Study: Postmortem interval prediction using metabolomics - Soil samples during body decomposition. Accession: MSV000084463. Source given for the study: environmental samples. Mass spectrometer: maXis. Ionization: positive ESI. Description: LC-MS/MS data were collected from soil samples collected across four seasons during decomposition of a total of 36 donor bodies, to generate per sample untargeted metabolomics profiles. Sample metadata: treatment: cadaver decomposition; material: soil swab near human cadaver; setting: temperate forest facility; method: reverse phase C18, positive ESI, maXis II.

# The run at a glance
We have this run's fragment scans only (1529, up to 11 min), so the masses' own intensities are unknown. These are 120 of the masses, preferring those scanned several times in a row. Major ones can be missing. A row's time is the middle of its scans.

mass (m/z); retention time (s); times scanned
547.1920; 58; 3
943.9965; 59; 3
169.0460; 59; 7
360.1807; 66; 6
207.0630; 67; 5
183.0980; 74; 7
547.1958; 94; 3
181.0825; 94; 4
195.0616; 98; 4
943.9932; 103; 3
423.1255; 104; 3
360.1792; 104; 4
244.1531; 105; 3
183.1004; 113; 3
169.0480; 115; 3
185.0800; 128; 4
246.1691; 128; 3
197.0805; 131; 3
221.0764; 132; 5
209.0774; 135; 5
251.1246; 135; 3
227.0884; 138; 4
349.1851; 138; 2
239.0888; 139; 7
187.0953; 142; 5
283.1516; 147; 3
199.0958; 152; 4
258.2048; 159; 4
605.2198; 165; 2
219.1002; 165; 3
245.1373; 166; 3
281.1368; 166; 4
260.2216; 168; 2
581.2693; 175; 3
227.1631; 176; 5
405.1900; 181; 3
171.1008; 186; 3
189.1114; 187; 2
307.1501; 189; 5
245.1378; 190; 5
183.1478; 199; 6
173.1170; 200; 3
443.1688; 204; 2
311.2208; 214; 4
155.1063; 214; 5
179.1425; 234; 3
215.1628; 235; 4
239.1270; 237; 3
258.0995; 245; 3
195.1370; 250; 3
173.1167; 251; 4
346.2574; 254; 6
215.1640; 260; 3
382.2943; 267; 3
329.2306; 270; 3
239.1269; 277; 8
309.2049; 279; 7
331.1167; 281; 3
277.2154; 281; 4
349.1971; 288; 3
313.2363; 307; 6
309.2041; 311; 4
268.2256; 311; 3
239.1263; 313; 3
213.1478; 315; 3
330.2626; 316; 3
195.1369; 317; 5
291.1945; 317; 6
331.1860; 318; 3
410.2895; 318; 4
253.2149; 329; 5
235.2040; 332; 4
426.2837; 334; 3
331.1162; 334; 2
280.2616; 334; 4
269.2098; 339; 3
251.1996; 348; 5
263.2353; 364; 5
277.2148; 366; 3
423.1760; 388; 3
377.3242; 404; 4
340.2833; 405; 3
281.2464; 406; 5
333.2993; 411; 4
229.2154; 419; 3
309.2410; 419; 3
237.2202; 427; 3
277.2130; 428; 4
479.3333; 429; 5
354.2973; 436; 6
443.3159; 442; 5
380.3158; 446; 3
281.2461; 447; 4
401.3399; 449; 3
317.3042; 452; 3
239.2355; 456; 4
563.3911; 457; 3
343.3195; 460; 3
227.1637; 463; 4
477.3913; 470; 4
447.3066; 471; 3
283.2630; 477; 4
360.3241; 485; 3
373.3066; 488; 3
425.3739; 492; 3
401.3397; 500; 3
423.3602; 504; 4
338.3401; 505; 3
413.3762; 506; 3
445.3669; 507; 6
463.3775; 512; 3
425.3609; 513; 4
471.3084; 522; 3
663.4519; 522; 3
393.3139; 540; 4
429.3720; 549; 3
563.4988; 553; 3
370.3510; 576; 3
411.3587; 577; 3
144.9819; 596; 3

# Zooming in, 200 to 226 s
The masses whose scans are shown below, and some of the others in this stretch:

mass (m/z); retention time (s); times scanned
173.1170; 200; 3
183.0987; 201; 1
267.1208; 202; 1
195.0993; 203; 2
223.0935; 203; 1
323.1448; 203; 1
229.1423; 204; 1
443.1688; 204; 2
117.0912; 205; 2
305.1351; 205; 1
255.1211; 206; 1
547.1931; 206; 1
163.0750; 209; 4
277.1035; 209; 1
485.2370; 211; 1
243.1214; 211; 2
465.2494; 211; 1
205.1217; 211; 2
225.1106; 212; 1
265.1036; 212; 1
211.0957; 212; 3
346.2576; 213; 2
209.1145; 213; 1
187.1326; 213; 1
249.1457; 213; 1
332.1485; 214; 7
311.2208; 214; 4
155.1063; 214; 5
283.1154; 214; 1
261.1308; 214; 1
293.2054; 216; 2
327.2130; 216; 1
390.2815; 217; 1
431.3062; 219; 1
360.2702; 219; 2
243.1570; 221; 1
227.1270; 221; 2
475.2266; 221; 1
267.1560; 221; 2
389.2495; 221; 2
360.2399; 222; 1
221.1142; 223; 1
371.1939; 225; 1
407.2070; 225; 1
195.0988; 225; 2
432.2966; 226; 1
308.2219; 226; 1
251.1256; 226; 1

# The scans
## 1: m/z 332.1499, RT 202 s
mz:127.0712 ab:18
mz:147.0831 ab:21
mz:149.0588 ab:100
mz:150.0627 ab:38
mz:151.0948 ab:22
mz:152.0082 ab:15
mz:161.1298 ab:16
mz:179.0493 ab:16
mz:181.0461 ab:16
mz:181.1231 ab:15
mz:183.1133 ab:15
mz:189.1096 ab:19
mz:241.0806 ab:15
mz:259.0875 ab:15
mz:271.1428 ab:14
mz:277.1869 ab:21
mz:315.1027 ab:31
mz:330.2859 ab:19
Best ion formula, uncertain: C18H22NO5+. A better scan would help confirm this.

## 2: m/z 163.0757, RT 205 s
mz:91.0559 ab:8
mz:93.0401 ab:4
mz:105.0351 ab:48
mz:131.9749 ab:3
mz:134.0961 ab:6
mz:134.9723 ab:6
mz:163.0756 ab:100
C10H11O2+; most likely C10H10O2 as [M+H]+. No structure assigned. A better scan would help confirm this. (p = 0.77).
Possible structures for C10H10O2 [M+H]+ (probability):
- Benzoylacetone, CC(=O)CC(=O)c1ccccc1, p=23%
- Allyl benzoate, C=CCOC(=O)c1ccccc1, p=19%
- 1-(7-methoxycyclohepta-1,3,4,6-tetraen-1-yl)ethanone, COC1=CC=C=CC=C1C(C)=O, p=13%
- other, p=45%
Peaks:
- 91.0559 = C7H7+ (loss of C3H4O2)
- 105.0351 = C7H5O+ (loss of C3H6O)
- 163.0756 = C10H11O2+ precursor

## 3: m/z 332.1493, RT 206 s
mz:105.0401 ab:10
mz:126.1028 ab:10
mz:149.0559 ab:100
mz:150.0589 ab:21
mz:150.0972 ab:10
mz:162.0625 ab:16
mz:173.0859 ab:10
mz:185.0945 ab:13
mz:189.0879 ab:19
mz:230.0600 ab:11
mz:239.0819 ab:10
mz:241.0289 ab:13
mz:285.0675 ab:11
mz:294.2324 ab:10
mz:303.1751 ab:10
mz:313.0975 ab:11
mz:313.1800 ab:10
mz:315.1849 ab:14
Best ion formula, uncertain: C18H22NO5+. A better scan would help confirm this. Some main peaks are unassigned, so the spectrum may be mixed.

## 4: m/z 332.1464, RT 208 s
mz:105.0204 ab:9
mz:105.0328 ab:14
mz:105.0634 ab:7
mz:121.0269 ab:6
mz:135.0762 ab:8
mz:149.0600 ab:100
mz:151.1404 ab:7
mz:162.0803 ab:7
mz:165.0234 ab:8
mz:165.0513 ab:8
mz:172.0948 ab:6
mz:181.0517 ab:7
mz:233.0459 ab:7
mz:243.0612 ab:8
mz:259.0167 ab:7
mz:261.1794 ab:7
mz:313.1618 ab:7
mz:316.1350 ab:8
Best ion formula, uncertain: C18H22NO5+. A better scan would help confirm this. (p = 0.82).
Peaks:
- 105.0328 = C7H5O+
- 121.0269 = C7H5O2+
- 149.0600 = C9H9O2+ (loss of C9H13NO3)
- 172.0948 = C8H14NO3+ (loss of C10H8O2)
- 233.0459 = C12H9O5+ (loss of C6H13N)

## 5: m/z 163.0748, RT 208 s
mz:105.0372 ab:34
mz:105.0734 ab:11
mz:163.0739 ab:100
Best ion formula, uncertain: C10H11O2+. A better scan would help confirm this.

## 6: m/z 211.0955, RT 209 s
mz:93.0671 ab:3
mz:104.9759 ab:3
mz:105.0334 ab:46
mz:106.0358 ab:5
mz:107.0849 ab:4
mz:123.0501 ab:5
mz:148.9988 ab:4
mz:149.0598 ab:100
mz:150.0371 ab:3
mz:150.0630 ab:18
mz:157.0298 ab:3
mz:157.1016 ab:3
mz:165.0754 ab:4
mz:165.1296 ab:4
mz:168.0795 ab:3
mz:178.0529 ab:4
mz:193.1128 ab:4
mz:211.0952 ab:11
[M+H]+ of C11H14O4, probably 2-(2-Hydroxyethoxy)ethyl benzoate, O=C(OCCOCCO)c1ccccc1. (p = 0.76). Likely class: Benzene and substituted derivatives. A better scan would help confirm this.
Possible structures for C11H14O4 [M+H]+ (probability):
- 2-(2-Hydroxyethoxy)ethyl benzoate, O=C(OCCOCCO)c1ccccc1, p=76%
- other, p=24%
Peaks:
- 105.0334 = C7H5O+ benzoyl
- 107.0849 = C8H11+ (loss of C3H4O4)
- 149.0598 = C9H9O2+ (loss of C2H6O2)
- 211.0952 = C11H15O4+ precursor

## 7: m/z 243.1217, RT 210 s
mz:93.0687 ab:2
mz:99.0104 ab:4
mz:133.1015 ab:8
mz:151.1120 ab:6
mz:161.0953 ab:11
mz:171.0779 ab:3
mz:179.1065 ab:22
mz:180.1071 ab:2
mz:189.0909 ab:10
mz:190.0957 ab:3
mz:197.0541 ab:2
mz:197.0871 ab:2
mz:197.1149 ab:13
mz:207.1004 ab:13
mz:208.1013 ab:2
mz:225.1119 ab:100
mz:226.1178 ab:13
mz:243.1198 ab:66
Ion formula C12H19O5+; adduct and structure open. (p = 1.00).
Peaks:
- 133.1015 = C10H13+ (loss of C2H6O5)
- 151.1120 = C10H15O+ (loss of C2H4O4)
- 161.0953 = C11H13O+
- 179.1065 = C11H15O2+ (loss of CH2O2 + H2O)
- 189.0909 = C12H13O2+ (loss of 3 H2O)
- 197.1149 = C11H17O3+ (loss of CH2O2)
- 207.1004 = C12H15O3+ (loss of 2 H2O)
- 225.1119 = C12H17O4+ (loss of H2O)
- 243.1198 = C12H19O5+ precursor

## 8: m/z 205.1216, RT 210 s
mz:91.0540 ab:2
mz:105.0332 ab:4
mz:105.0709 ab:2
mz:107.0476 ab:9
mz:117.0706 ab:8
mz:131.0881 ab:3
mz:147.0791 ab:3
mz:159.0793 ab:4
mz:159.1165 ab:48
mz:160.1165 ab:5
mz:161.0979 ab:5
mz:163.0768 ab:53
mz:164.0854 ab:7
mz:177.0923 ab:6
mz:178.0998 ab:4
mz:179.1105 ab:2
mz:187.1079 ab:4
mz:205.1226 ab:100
Ion formula C13H17O2+; adduct and structure open. (p = 1.00). Likely class: Phenylpropanoic acids.
Peaks:
- 91.0540 = C7H7+ (loss of C6H10O2)
- 105.0332 = C7H5O+ (loss of C6H12O)
- 105.0709 = C8H9+ (loss of C5H8O2)
- 107.0476 = C7H7O+ (loss of C6H10O)
- 117.0706 = C9H9+ (loss of C4H8O2)
- 147.0791 = C10H11O+ (loss of C3H6O)
- 159.0793 = C11H11O+ (loss of C2H6O)
- 159.1165 = C12H15+ (loss of CH2O2)
- 161.0979 = C11H13O+ (loss of C2H4O)
- 163.0768 = C10H11O2+ (loss of C3H6)
- 177.0923 = C11H13O2+ (loss of C2H4)

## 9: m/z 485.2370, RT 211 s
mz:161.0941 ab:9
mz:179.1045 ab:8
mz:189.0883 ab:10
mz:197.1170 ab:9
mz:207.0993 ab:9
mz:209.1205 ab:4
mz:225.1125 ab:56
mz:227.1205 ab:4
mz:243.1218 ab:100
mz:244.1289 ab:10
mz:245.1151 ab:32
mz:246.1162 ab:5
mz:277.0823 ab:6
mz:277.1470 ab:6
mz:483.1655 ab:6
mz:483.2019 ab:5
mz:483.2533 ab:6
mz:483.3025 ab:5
Ion formula C24H37O10+; adduct and structure open. Another ion of the same compound would help confirm this. (p = 0.92).
Peaks:
- 161.0941 = C11H13O+
- 179.1045 = C11H15O2+
- 197.1170 = C11H17O3+
- 207.0993 = C12H15O3+
- 225.1125 = C12H17O4+
- 243.1218 = C12H19O5+
- 245.1151 = C15H17O3+

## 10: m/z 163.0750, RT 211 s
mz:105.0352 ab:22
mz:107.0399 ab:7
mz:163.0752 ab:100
C10H11O2+; most likely C10H10O2 as [M+H]+. No structure assigned. A better scan would help confirm this. (p = 0.77).
Possible structures for C10H10O2 [M+H]+ (probability):
- Allyl benzoate, C=CCOC(=O)c1ccccc1, p=11%
- [6-(2-methoxyethenyl)cyclohexa-2,4-dien-1-ylidene]methanone, COC=CC1C=CC=CC1=C=O, p=9%
- Benzoylacetone, CC(=O)CC(=O)c1ccccc1, p=7%
- 1-(7-methoxycyclohepta-1,3,4,6-tetraen-1-yl)ethanone, COC1=CC=C=CC=C1C(C)=O, p=5%
- 1-hexa-1,3,5-triynoxybutan-2-ol, C#CC#CC#COCC(O)CC, p=3%
- other, p=65%
Peaks:
- 105.0352 = C7H5O+ (loss of C3H6O)
- 163.0752 = C10H11O2+ precursor

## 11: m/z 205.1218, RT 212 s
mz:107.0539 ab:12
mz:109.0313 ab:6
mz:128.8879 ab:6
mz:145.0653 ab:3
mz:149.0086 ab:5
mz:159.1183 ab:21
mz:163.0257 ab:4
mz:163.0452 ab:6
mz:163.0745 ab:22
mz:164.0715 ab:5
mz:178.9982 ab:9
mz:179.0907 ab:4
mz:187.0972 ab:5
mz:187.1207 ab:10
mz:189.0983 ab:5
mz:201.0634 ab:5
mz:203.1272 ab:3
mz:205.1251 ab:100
Losses from the precursor: C3H6 to 163.0745, CH2O2 to 159.1183. No formula scored well. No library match.

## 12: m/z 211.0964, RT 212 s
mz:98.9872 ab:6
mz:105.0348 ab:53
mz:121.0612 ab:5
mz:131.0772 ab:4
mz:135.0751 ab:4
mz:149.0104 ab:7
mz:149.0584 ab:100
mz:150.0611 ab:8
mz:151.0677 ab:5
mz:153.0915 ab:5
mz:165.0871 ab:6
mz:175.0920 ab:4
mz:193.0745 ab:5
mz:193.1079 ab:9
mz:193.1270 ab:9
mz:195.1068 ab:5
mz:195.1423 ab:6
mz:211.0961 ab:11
[M+H]+ of C11H14O4, probably 2-(2-Hydroxyethoxy)ethyl benzoate, O=C(OCCOCCO)c1ccccc1. (p = 0.71). Likely class: Benzene and substituted derivatives. A better scan would help confirm this.
Possible structures for C11H14O4 [M+H]+ (probability):
- 2-(2-Hydroxyethoxy)ethyl benzoate, O=C(OCCOCCO)c1ccccc1, p=71%
- other, p=29%
Peaks:
- 105.0348 = C7H5O+ benzoyl
- 149.0584 = C9H9O2+ (loss of C2H6O2)
- 153.0915 = C9H13O2+ (loss of C2H2O2)
- 211.0961 = C11H15O4+ precursor

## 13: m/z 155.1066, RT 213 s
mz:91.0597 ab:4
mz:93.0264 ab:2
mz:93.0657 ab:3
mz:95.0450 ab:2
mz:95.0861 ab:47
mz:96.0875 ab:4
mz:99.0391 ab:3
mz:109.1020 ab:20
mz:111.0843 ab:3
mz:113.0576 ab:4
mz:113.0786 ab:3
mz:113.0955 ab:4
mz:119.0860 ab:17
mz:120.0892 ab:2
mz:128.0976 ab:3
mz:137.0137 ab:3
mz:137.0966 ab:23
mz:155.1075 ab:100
C9H15O2+; most likely C9H14O2 as [M+H]+. No structure assigned. (p = 0.92). Likely class: Lactones. A better scan would help confirm this.
Possible structures for C9H14O2 [M+H]+ (probability):
- Octahydrocoumarin, trans-(-)-, O=C1CCC2CCCCC2O1, p=30%
- 5-pent-1-enyloxolan-2-one, CCCC=CC1CCC(=O)O1, p=16%
- 5-(3-methylbut-1-enyl)oxolan-2-one, CC(C)C=CC1CCC(=O)O1, p=4%
- 5-(2,2-dimethylcyclopropyl)oxolan-2-one, CC1(C)CC1C1CCC(=O)O1, p=3%
- other, p=47%
Peaks:
- 95.0861 = C7H11+ (loss of C2H4O2)
- 109.1020 = C8H13+ (loss of CH2O2)
- 113.0955 = C7H13O+ (loss of C2H2O)
- 119.0860 = C9H11+ (loss of 2 H2O)
- 137.0966 = C9H13O+ (loss of H2O)
- 155.1075 = C9H15O2+ precursor

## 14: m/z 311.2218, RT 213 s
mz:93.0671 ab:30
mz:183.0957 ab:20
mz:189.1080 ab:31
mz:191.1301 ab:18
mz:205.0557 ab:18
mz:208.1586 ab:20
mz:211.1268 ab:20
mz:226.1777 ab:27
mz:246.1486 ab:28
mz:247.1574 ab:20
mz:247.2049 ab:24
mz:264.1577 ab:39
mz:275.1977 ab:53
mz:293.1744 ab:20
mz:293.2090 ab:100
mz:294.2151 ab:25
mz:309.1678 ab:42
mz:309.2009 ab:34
Best ion formula, uncertain: C18H31O4+. Some main peaks are unassigned, so the spectrum may be mixed.

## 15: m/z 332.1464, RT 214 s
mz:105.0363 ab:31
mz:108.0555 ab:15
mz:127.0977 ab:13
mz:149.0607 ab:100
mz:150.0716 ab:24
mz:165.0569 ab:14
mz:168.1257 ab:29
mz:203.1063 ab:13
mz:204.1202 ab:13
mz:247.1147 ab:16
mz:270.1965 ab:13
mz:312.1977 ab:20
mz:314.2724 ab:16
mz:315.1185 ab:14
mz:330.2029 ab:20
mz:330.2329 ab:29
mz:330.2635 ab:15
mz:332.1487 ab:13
Ion formula C18H22NO5+; adduct and structure open. A better scan would help confirm this.

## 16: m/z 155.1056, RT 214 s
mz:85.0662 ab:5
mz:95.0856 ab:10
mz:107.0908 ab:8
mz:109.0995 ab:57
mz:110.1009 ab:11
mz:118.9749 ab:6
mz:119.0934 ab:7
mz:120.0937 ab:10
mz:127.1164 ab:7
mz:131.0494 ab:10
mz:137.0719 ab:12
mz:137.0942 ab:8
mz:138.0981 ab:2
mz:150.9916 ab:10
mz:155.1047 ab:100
C9H15O2+; most likely C9H14O2 as [M+H]+. No structure assigned. (p = 0.77).
Possible structures for C9H14O2 [M+H]+ (probability):
- 5-methyl-2-oxabicyclo[4.2.1]nonan-3-one, CC1CC(=O)OC2CCC1C2, p=30%
- 4-(3-methylbut-1-en-2-yl)oxolan-2-one, C=C(C(C)C)C1COC(=O)C1, p=6%
- CC1=C(O)C(=O)CC(C)(C)C1, p=5%
- other, p=59%
Peaks:
- 85.0662 = C5H9O+ (loss of C4H6O)
- 95.0856 = C7H11+ (loss of C2H4O2)
- 109.0995 = C8H13+ (loss of CH2O2)
- 137.0942 = C9H13O+ (loss of H2O)
- 155.1047 = C9H15O2+ precursor

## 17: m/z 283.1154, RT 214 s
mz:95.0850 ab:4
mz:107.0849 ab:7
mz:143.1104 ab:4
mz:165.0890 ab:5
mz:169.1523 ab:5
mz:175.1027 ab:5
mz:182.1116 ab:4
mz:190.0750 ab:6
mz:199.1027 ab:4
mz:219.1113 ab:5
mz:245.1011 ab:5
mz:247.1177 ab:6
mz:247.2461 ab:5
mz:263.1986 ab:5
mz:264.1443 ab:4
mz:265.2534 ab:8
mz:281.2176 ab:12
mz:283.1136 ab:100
Losses from the precursor: C6H8O6 to 107.0849. No formula scored well. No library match.

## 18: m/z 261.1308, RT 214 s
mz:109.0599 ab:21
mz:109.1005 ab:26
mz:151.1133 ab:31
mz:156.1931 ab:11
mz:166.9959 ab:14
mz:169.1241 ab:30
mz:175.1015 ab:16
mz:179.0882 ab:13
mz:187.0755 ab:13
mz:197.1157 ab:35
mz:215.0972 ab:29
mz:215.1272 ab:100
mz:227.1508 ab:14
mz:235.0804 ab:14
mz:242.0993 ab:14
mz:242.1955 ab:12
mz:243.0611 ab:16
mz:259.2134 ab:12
Losses from the precursor: CH2O2 to 215.1272, CH2O2 + H2O to 197.1157. By mass alone: 169.1241 C10H17O2+, 151.1133 C10H15O+. Formula candidates: C12H21O6+ 0.40. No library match.

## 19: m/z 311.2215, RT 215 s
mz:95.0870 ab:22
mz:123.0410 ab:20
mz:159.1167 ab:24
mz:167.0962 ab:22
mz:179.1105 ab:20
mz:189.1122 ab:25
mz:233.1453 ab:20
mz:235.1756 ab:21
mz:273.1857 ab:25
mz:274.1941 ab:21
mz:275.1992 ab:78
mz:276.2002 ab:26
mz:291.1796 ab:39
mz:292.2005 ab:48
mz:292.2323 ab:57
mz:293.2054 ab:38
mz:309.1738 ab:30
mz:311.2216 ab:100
Losses from the precursor: 2 H2O to 275.1992. By mass alone: 95.0870 C7H11+. No formula scored well. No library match.

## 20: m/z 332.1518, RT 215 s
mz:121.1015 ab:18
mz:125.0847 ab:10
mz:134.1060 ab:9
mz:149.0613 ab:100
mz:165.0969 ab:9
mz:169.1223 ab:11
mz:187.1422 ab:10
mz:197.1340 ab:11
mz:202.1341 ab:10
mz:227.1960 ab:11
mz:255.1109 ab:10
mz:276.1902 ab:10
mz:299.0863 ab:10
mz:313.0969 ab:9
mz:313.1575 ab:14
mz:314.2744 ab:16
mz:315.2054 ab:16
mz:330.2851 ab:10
Best ion formula, uncertain: C18H22NO5+. A better scan would help confirm this. (p = 0.85).
Possible structures for C18H18O5 [M+NH4]+ (probability):
- Diethylene glycol dibenzoate, O=C(OCCOCCOC(=O)c1ccccc1)c1ccccc1, p=29%
- other, p=71%
Peaks:
- 121.1015 = C9H13+
- 149.0613 = C9H9O2+ (loss of C9H13NO3)
- 169.1223 = C10H17O2+ (loss of C8H5NO3)
- 197.1340 = C15H17+ (loss of C3H5NO5)

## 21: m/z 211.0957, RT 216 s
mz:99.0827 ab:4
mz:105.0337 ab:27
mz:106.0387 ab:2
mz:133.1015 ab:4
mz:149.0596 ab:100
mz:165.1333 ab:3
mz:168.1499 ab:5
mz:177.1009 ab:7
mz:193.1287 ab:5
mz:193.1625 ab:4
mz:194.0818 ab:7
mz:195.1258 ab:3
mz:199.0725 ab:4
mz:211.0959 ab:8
[M+H]+ of C11H14O4, probably 2-(2-Hydroxyethoxy)ethyl benzoate, O=C(OCCOCCO)c1ccccc1. (p = 0.77). Likely class: Benzene and substituted derivatives. A better scan would help confirm this.
Possible structures for C11H14O4 [M+H]+ (probability):
- 2-(2-Hydroxyethoxy)ethyl benzoate, O=C(OCCOCCO)c1ccccc1, p=77%
- other, p=23%
Peaks:
- 105.0337 = C7H5O+ benzoyl
- 133.1015 = C10H13+ (loss of CH2O4)
- 149.0596 = C9H9O2+ (loss of C2H6O2)
- 211.0959 = C11H15O4+ precursor

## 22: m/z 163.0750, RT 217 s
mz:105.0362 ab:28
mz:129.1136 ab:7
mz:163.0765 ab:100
Ion formula C10H11O2+; adduct and structure open. A better scan would help confirm this.

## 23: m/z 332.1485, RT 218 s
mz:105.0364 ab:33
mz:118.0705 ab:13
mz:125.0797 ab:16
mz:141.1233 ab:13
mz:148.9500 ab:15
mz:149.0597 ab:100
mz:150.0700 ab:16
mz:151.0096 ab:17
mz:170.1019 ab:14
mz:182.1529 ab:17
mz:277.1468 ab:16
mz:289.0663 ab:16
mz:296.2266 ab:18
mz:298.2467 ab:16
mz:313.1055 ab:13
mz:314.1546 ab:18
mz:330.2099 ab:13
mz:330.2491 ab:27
Best ion formula, uncertain: C18H22NO5+. Some main peaks are unassigned, so the spectrum may be mixed.

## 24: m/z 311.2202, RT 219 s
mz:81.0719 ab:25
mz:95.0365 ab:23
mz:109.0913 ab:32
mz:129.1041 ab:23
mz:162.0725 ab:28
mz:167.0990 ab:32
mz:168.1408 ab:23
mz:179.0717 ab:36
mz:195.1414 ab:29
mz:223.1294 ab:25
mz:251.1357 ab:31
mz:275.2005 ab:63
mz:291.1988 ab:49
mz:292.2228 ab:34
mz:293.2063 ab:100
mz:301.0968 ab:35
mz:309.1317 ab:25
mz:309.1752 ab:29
Losses from the precursor: 2 H2O to 275.2005. No formula scored well. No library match.

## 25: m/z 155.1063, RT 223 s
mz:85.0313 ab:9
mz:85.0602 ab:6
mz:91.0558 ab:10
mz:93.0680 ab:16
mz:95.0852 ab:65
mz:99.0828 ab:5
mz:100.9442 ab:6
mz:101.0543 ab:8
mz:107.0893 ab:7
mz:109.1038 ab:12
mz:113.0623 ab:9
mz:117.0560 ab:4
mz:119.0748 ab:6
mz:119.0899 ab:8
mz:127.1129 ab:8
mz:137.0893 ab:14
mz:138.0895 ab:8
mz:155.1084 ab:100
C9H15O2+; most likely C9H14O2 as [M+H]+. No structure assigned. A better scan would help confirm this. (p = 0.86).
Possible structures for C9H14O2 [M+H]+ (probability):
- 5-pent-1-enyloxolan-2-one, CCCC=CC1CCC(=O)O1, p=13%
- 5-(3-methylbut-1-enyl)oxolan-2-one, CC(C)C=CC1CCC(=O)O1, p=4%
- other, p=83%
Peaks:
- 91.0558 = C7H7+
- 93.0680 = C7H9+ (loss of C2H6O2)
- 95.0852 = C7H11+ (loss of C2H4O2)
- 127.1129 = C8H15O+ (loss of CO)
- 155.1084 = C9H15O2+ precursor

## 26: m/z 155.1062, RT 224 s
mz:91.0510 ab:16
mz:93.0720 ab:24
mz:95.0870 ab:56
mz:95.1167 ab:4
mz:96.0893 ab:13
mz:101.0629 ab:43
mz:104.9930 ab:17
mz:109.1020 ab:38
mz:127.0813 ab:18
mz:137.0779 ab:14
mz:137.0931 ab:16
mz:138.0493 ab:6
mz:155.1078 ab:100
C9H15O2+; most likely C9H14O2 as [M+H]+. No structure assigned.

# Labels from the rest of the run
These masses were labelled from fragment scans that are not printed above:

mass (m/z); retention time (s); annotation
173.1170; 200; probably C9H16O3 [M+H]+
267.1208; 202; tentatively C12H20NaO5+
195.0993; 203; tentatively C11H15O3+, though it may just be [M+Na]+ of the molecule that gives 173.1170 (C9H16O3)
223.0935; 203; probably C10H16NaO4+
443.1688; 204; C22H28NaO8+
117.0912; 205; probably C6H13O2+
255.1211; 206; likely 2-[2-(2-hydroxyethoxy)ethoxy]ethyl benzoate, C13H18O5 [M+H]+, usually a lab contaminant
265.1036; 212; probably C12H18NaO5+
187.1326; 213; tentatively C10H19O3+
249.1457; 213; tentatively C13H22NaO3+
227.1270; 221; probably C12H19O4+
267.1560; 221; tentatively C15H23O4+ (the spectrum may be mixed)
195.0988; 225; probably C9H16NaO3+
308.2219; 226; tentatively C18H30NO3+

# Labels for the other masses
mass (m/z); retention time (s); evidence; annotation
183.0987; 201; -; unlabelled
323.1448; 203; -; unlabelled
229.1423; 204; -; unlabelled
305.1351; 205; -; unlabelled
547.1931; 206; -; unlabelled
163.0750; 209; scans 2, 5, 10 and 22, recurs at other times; probably C10H10O2 [M+H]+ (perhaps background, or a peak's tail)
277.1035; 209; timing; probably [M+Na]+ of the molecule that gives 255.1211 (likely 2-[2-(2-hydroxyethoxy)ethoxy]ethyl benzoate), usually a lab contaminant
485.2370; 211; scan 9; probably C24H37O10+
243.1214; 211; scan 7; C12H19O5+
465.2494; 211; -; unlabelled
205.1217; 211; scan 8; C13H17O2+
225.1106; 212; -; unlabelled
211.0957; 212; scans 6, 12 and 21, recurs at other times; likely 2-(2-Hydroxyethoxy)ethyl benzoate, C11H14O4 [M+H]+, usually a lab contaminant (perhaps background, or a peak's tail)
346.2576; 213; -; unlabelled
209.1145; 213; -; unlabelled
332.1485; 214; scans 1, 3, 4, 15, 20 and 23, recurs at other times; tentatively C18H22NO5+ (perhaps background, or a peak's tail)
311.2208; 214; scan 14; tentatively C18H31O4+ (the spectrum may be mixed)
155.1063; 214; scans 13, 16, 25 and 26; probably C9H14O2 [M+H]+
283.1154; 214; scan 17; unlabelled
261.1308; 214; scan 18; unlabelled
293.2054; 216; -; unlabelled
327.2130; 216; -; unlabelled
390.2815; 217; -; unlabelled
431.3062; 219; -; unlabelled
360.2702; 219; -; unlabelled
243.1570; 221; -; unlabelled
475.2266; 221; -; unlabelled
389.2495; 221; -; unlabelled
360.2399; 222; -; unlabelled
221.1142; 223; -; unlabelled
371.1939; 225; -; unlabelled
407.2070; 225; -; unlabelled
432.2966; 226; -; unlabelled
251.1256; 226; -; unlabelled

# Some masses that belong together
- At 206 s, 2 masses probably come from one molecule, likely 2-[2-(2-hydroxyethoxy)ethoxy]ethyl benzoate (C13H18O5), usually a lab contaminant: 255.1211 [M+H]+ and 277.1035 [M+Na]+.